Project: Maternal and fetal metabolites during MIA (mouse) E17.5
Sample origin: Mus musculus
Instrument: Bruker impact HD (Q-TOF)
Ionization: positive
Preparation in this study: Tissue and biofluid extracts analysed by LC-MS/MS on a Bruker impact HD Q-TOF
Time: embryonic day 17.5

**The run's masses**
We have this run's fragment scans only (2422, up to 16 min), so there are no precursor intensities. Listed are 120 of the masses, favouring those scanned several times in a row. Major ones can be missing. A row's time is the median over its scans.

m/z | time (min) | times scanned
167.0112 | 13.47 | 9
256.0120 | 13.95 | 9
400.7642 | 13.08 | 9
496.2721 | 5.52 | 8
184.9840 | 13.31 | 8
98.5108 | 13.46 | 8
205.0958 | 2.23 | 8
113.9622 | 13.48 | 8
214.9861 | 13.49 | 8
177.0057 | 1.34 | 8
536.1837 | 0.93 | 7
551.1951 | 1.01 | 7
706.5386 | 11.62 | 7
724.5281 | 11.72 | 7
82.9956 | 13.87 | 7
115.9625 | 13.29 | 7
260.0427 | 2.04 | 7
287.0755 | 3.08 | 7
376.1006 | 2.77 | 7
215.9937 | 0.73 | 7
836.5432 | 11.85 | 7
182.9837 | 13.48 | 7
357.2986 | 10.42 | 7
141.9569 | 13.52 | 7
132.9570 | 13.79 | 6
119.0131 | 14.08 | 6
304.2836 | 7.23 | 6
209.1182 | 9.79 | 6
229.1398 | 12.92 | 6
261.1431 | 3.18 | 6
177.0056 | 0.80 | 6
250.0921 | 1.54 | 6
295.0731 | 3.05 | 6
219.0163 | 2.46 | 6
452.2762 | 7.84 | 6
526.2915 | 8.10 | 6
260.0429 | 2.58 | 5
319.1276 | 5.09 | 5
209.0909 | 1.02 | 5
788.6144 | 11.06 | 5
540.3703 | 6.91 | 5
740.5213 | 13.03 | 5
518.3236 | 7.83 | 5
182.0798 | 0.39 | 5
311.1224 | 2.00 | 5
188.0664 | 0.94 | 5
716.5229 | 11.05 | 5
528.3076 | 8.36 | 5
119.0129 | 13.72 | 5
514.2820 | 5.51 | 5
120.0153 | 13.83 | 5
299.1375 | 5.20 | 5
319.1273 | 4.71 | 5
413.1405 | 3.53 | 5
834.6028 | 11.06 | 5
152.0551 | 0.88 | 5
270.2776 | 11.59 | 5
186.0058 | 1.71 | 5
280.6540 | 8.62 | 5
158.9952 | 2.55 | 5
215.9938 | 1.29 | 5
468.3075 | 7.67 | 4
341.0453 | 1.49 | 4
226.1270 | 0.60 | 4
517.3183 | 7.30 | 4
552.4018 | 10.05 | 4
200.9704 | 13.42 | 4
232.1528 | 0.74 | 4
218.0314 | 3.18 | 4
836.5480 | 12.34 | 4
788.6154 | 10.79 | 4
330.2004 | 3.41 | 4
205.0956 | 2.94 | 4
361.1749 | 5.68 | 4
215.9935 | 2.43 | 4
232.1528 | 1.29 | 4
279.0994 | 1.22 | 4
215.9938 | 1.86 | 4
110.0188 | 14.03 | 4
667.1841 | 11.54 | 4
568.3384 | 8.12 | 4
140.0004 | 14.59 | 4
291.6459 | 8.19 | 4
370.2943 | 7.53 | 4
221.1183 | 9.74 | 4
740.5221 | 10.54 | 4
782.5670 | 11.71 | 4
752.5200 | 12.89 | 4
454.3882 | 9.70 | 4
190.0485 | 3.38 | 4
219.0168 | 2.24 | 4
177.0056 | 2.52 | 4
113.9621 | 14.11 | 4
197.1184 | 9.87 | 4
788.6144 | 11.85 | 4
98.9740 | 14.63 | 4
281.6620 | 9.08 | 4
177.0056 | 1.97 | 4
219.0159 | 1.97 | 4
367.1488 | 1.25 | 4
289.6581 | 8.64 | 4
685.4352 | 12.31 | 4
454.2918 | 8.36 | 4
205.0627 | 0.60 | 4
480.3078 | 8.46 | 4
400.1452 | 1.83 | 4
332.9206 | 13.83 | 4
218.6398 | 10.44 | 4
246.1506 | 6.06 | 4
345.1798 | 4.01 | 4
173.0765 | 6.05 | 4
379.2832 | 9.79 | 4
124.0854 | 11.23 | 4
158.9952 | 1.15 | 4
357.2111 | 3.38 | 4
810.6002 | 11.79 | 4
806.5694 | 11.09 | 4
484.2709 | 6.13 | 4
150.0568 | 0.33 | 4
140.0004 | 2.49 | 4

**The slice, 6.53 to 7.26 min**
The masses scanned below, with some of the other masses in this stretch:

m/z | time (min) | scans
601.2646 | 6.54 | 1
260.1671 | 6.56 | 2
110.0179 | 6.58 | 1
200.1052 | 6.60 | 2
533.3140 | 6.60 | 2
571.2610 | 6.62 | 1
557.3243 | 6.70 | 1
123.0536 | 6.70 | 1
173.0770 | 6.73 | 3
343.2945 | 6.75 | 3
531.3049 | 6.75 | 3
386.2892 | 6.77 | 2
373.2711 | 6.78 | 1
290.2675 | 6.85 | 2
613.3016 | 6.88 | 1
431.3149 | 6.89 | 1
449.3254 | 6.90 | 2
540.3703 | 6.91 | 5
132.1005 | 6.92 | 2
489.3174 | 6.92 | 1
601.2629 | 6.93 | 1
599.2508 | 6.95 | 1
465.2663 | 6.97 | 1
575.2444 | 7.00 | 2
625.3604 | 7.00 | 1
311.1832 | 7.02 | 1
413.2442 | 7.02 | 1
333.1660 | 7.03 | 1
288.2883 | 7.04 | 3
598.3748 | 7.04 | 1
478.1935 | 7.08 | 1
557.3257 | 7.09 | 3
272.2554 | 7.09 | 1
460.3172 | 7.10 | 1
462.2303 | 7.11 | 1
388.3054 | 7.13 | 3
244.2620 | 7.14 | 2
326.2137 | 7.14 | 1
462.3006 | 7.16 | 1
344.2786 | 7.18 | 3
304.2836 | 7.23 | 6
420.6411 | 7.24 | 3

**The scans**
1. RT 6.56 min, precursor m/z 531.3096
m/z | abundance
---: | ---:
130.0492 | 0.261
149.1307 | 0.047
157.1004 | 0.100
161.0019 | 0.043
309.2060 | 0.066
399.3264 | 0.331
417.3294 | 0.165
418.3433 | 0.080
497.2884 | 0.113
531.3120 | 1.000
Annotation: Fragments with one fitting formula: 157.1004 C12H13+, 149.1307 C11H17+, 130.0492 C5H8NO3+.

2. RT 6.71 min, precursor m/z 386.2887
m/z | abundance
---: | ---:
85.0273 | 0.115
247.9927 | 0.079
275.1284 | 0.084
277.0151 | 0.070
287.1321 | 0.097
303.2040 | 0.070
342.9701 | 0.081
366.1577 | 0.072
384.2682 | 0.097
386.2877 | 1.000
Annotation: Ion formula probably C21H40NO5+.

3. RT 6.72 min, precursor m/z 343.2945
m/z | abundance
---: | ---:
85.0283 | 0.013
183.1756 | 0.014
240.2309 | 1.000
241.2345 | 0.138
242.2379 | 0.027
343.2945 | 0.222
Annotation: Ion formula C19H39N2O3+; adduct and structure open.
Peak assignments:
  343.2945 C19H39N2O3+ (precursor)
  240.2309 C15H30NO+

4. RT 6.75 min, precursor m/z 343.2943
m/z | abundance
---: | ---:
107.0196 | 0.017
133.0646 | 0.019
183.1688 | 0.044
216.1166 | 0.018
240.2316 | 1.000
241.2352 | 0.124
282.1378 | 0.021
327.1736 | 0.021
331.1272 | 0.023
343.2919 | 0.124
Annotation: Ion formula probably C19H39N2O3+. This scan alone may not settle the call.
Peak assignments:
  343.2919 C19H39N2O3+ (precursor)
  240.2316 C15H30NO+

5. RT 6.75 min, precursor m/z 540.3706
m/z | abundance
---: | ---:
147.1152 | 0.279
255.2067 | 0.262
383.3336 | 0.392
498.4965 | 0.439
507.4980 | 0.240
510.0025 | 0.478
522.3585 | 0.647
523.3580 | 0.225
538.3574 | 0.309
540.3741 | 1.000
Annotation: Losses from the precursor: H2O to 522.3585. Fragments with one fitting formula: 147.1152 C11H15+.

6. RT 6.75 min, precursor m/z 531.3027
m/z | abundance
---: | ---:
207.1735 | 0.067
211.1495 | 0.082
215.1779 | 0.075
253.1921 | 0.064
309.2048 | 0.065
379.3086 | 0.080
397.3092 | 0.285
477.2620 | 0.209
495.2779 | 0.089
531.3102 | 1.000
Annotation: Losses from the precursor: 2 H2O to 495.2779.

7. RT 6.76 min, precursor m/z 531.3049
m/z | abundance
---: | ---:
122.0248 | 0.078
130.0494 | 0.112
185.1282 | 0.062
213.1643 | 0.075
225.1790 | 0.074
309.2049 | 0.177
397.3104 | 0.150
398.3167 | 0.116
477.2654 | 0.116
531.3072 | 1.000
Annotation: Fragments with one fitting formula: 130.0494 C5H8NO3+.

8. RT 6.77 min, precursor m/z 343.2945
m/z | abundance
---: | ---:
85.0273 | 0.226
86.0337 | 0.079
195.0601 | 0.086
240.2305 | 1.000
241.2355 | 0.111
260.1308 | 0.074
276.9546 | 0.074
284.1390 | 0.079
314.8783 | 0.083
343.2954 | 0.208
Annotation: Ion formula C19H39N2O3+; adduct and structure open.
Peak assignments:
  343.2954 C19H39N2O3+ (precursor)
  240.2305 C15H30NO+
  85.0273 C4H5O2+

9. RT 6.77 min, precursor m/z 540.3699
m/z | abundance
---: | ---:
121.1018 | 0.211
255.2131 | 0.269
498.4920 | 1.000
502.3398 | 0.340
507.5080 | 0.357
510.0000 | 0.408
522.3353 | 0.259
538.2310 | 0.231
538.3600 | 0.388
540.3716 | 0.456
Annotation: Ion formula probably C30H54NO5S+. This scan alone may not settle the call. Some main peaks are unassigned, so the spectrum may be mixed.

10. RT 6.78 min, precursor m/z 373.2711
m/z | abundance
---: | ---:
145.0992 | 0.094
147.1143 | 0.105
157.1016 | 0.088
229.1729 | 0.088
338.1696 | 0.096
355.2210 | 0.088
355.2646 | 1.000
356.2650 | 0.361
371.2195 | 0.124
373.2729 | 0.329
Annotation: Ion formula probably C24H37O3+.

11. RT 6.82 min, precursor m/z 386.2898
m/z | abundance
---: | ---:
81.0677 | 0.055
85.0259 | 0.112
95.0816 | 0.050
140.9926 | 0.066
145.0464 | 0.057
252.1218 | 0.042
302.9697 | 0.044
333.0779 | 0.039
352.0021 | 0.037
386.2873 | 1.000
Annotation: Ion formula probably C21H40NO5+.

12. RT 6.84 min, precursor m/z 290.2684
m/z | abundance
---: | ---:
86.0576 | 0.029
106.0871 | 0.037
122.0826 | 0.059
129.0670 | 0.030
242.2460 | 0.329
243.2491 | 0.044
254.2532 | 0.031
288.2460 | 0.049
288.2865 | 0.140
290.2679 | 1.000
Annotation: Ion formula probably C16H36NO3+.

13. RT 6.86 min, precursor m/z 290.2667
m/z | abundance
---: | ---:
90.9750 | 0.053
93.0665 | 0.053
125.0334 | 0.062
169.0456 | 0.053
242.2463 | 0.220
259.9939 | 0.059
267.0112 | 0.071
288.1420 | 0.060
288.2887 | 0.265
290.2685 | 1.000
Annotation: Ion formula probably C16H36NO3+. This scan alone may not settle the call.

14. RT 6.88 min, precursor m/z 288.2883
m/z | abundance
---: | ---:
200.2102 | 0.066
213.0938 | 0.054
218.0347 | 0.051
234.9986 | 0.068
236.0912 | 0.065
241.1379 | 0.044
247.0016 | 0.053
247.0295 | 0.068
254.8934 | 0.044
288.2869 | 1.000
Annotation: Ion formula probably C17H38NO2+. This scan alone may not settle the call.

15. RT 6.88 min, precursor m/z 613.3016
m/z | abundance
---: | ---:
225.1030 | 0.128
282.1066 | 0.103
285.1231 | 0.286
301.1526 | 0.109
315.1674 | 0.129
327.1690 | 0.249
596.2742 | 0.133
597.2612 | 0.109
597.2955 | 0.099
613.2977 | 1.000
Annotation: Ion formula probably C35H41N4O6+.
Peak assignments:
  613.2977 C35H41N4O6+ (precursor)
  597.2612 C34H37N4O6+
  596.2742 C35H38N3O6+
  315.1674 C18H23N2O3+
  301.1526 C17H21N2O3+
  282.1066 C12H16N3O5+
Candidates for C35H40N4O6 [M+H]+, with the chance of each:
  C=CC1=C(C)C(=C(C)c2[nH]c(C(C)c3[nH]c(C=C4NC(=O)C(C)=C4C=C)c(C)c3CCC(=O)O)c(CCC(=O)O)c2C)NC1=O (0.15)
  C=CC1=C(C)C(=O)NC1=Cc1[nH]c(Cc2[nH]c(C=C3NC(=O)C(C)=C3C=C)c(C)c2CC(C)C(=O)O)c(CC(C)C(=O)O)c1C (0.05)
  something else (0.80)

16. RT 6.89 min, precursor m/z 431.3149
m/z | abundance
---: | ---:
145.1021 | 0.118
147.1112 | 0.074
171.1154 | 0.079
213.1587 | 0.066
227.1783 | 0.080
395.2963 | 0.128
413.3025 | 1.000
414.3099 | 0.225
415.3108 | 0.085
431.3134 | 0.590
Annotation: Ion formula C27H43O4+; adduct and structure open.
Peak assignments:
  431.3134 C27H43O4+ (precursor)
  414.3099 C27H42O3+•
  413.3025 C27H41O3+
  227.1783 C17H23+
  171.1154 C13H15+

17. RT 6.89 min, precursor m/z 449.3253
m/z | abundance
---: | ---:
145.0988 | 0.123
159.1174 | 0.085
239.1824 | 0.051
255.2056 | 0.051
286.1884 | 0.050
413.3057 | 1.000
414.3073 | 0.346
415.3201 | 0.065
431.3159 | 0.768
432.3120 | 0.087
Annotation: Ion formula C27H45O5+; adduct and structure open. This scan alone may not settle the call.

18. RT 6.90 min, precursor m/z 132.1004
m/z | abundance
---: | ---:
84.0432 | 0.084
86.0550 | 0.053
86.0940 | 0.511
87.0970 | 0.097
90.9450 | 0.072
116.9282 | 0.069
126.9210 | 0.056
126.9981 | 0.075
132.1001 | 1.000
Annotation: Ion formula C6H14NO2+; adduct and structure open. This scan alone may not settle the call.

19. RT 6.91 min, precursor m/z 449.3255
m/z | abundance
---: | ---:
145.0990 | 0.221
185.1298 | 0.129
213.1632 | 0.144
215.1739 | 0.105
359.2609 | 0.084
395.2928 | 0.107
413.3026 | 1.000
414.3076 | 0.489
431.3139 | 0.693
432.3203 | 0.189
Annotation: Ion formula C27H45O5+; adduct and structure open.
Peak assignments:
  431.3139 C27H43O4+
  413.3026 C27H41O3+
  395.2928 C27H39O2+
  213.1632 C16H21+
  185.1298 C14H17+
  145.0990 C11H13+

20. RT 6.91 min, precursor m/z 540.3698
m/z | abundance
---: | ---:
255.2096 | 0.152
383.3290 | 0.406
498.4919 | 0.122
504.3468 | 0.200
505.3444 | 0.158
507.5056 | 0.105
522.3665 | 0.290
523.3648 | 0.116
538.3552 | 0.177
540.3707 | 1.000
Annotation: Ion formula probably C30H54NO5S+. This scan alone may not settle the call.
Peak assignments:
  540.3707 C30H54NO5S+ (precursor)
  523.3648 C30H53NO4S+•
  504.3468 C30H50NO3S+
  255.2096 C19H27+

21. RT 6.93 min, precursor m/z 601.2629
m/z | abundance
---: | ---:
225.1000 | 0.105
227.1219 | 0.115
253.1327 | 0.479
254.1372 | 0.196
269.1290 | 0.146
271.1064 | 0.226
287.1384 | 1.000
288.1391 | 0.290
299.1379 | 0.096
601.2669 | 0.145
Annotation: Likely formula C33H36N4O7 ([M+H]+, ion C33H37N4O7+). Likely class: Tetrapyrroles and derivatives.
Peak assignments:
  601.2669 C33H37N4O7+ (precursor)
  299.1379 C17H19N2O3+
  271.1064 C15H15N2O3+
  269.1290 C21H17+
  253.1327 C16H17N2O+
  227.1219 C7H19N2O6+
  225.1000 C14H13N2O+

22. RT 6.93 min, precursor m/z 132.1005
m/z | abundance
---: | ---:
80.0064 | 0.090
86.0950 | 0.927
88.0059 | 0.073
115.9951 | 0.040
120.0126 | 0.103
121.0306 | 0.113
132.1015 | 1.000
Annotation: Ion formula probably C6H14NO2+.
Peak assignments:
  132.1015 C6H14NO2+ (precursor)
  86.0950 C5H12N+

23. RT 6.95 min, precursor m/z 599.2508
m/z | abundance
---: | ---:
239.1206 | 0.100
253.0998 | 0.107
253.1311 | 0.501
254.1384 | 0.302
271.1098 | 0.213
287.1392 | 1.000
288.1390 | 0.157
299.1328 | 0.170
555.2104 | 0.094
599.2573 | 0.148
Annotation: Ion formula probably C33H35N4O7+. The call may need more than this one scan.
Peak assignments:
  555.2104 C32H31N2O7+
  299.1328 C12H19N4O5+
  288.1390 C11H20N4O5+•
  271.1098 C20H15O+
  254.1384 C16H18N2O+•
  253.1311 C16H17N2O+
  239.1206 C8H19N2O6+

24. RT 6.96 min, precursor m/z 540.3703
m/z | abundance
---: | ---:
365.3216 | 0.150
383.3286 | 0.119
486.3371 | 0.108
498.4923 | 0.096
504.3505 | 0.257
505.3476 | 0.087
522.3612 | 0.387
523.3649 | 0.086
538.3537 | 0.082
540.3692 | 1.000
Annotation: Ion formula probably C30H54NO5S+.

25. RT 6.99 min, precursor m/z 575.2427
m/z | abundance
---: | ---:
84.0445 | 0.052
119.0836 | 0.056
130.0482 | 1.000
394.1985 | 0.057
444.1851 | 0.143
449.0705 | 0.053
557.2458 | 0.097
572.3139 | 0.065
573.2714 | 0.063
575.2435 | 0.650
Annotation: Fragments with one fitting formula: 130.0482 C5H8NO3+, 84.0445 C4H6NO+.

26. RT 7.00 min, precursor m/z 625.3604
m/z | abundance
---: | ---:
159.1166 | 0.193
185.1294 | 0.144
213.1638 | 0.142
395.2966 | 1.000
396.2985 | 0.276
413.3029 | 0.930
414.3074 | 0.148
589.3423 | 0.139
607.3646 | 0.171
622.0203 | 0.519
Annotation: Ion formula probably C33H53O11+. This scan alone may not settle the call.
Peak assignments:
  413.3029 C27H41O3+
  395.2966 C20H43O7+

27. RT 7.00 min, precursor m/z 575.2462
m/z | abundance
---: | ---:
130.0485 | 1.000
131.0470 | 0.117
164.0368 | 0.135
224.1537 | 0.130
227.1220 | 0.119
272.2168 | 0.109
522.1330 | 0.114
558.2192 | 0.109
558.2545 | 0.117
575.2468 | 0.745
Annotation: Losses from the precursor: NH3 to 558.2192. Fragments with one fitting formula: 130.0485 C5H8NO3+.

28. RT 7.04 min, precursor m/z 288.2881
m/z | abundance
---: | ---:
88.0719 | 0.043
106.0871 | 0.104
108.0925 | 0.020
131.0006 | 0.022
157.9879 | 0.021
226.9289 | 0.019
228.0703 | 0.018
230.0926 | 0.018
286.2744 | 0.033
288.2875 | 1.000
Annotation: Ion formula probably C17H38NO2+.

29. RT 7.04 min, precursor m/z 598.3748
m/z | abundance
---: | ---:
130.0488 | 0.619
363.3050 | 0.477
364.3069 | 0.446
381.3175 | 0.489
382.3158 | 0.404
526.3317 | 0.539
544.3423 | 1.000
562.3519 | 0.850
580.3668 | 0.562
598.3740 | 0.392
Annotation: Losses from the precursor: 2 H2O to 562.3519, 3 H2O to 544.3423. Fragments with one fitting formula: 130.0488 C5H8NO3+.

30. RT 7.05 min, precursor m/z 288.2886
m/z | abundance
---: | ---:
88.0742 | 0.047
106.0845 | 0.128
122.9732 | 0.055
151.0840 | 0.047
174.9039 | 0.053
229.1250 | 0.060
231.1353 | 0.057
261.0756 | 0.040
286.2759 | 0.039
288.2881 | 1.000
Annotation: Ion formula C17H38NO2+; adduct and structure open.

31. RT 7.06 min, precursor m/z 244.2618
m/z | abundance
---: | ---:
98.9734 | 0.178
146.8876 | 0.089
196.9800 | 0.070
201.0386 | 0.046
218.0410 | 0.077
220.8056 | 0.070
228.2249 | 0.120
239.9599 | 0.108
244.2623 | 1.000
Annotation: Ion formula probably C15H34NO+. This scan alone may not settle the call.

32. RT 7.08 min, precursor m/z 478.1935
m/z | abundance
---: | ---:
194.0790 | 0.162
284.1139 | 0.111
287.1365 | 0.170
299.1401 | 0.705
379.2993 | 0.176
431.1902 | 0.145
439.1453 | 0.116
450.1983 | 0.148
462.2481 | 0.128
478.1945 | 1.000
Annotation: Losses from the precursor: CO to 450.1983.

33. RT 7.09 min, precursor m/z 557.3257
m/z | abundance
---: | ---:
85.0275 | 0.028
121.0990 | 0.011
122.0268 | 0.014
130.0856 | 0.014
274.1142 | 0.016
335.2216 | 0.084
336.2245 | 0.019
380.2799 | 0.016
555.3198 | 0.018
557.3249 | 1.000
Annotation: Fragments with one fitting formula: 130.0856 C6H12NO2+, 85.0275 C4H5O2+.

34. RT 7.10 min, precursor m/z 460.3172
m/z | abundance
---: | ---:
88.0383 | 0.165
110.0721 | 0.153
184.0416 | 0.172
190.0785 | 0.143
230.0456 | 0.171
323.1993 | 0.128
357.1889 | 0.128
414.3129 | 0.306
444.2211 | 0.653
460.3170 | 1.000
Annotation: Fragments with one fitting formula: 88.0383 C3H6NO2+.

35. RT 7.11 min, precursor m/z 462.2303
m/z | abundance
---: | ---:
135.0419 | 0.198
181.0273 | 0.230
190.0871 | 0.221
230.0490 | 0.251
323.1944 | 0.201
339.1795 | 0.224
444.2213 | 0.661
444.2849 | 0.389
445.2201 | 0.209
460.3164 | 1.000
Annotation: No annotation.

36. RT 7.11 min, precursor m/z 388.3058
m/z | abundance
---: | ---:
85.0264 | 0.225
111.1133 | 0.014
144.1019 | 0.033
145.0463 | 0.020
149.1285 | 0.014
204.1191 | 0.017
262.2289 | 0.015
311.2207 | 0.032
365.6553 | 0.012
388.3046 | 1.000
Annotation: [M+H]+ of CAR 14:0;O, C21H41NO5 (rule-based lipid annotation). Only the carbons, unsaturation and extra oxygens of the chain are known.
Peak assignments:
  388.3046 C21H42NO5+ (precursor)
  311.2207 C18H31O4+

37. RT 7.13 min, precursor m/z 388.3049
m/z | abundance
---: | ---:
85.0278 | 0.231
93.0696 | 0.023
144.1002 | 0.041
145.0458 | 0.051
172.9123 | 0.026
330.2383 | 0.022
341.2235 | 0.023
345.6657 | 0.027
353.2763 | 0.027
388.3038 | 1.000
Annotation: Level 3: CAR 14:0;O | C21H41NO5 | [M+H]+.
Peak assignments:
  388.3038 C21H42NO5+ (precursor)
  144.1002 C7H14NO2+
  93.0696 C7H9+
  85.0278 C4H5O2+

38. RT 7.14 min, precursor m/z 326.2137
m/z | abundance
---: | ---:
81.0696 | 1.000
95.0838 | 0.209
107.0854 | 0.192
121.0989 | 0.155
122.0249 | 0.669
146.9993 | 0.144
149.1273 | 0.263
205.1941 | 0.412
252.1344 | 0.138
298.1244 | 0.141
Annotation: Likely formula C18H31NO2S ([M+H]+, ion C18H32NO2S+).
Peak assignments:
  205.1941 C15H25+
  122.0249 C3H8NO2S+
  121.0989 C9H13+
  107.0854 C8H11+
  95.0838 C7H11+
  81.0696 C6H9+
Candidates for C18H31NO2S [M+H]+, with the chance of each:
  CC(C)=CCCC(C)=CCCC(C)=CCNC(CS)C(=O)O (0.39)
  S-farnesylcysteine, CC(C)=CCCC(C)=CCCC(C)=CCSCC(N)C(=O)O (0.24)
  something else (0.37)

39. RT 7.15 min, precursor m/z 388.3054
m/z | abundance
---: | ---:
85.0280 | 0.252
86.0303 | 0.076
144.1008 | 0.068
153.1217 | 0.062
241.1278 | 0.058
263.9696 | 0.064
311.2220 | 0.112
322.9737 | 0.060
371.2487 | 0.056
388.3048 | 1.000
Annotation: CAR 14:0;O, C21H41NO5, [M+H]+; acylcarnitine by its class-specific fragments.
Peak assignments:
  388.3048 C21H42NO5+ (precursor)
  144.1008 C7H14NO2+
  85.0280 C4H5O2+

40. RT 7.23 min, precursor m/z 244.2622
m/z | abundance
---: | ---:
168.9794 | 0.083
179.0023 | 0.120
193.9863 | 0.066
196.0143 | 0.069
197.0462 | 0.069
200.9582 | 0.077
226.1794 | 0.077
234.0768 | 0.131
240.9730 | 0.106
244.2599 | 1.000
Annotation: Ion formula probably C15H34NO+. This scan alone may not settle the call.

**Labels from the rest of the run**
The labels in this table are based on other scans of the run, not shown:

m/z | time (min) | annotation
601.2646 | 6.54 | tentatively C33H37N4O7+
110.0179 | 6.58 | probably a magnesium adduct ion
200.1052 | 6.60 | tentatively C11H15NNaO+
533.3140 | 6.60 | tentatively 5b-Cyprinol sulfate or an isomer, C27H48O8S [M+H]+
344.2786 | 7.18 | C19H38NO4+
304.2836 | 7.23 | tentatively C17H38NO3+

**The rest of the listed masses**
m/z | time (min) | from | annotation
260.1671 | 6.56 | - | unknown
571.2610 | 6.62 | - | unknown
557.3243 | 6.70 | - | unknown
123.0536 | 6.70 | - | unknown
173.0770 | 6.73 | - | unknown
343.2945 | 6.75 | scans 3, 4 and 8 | C19H39N2O3+
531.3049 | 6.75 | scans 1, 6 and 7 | unknown
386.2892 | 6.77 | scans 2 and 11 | tentatively C21H40NO5+
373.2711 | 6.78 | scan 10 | tentatively C24H37O3+
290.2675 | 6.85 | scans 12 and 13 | tentatively C16H36NO3+
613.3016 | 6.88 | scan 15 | tentatively C35H41N4O6+
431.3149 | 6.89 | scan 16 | C27H43O4+
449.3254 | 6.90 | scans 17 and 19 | probably C27H45O5+
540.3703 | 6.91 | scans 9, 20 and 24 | tentatively C30H54NO5S+ (the spectrum may be mixed)
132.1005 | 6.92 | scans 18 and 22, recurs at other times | probably C6H14NO2+ (perhaps background, or a peak's tail)
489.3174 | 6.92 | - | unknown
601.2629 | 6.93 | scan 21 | probably C33H36N4O7 [M+H]+
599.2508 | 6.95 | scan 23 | tentatively C33H35N4O7+
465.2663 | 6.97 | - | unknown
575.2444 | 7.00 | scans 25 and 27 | unknown
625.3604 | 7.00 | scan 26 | tentatively C33H53O11+
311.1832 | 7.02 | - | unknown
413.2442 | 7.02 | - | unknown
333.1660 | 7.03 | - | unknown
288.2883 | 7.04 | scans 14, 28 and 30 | tentatively C17H38NO2+
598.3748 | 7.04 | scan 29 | unknown
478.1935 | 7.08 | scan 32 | unknown
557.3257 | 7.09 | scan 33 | unknown
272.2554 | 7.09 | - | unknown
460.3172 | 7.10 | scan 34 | unknown
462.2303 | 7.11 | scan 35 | unknown
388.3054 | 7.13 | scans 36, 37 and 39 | CAR 14:0;O, C21H41NO5 [M+H]+
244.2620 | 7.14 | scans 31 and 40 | tentatively C15H34NO+
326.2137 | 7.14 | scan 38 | probably C18H31NO2S [M+H]+
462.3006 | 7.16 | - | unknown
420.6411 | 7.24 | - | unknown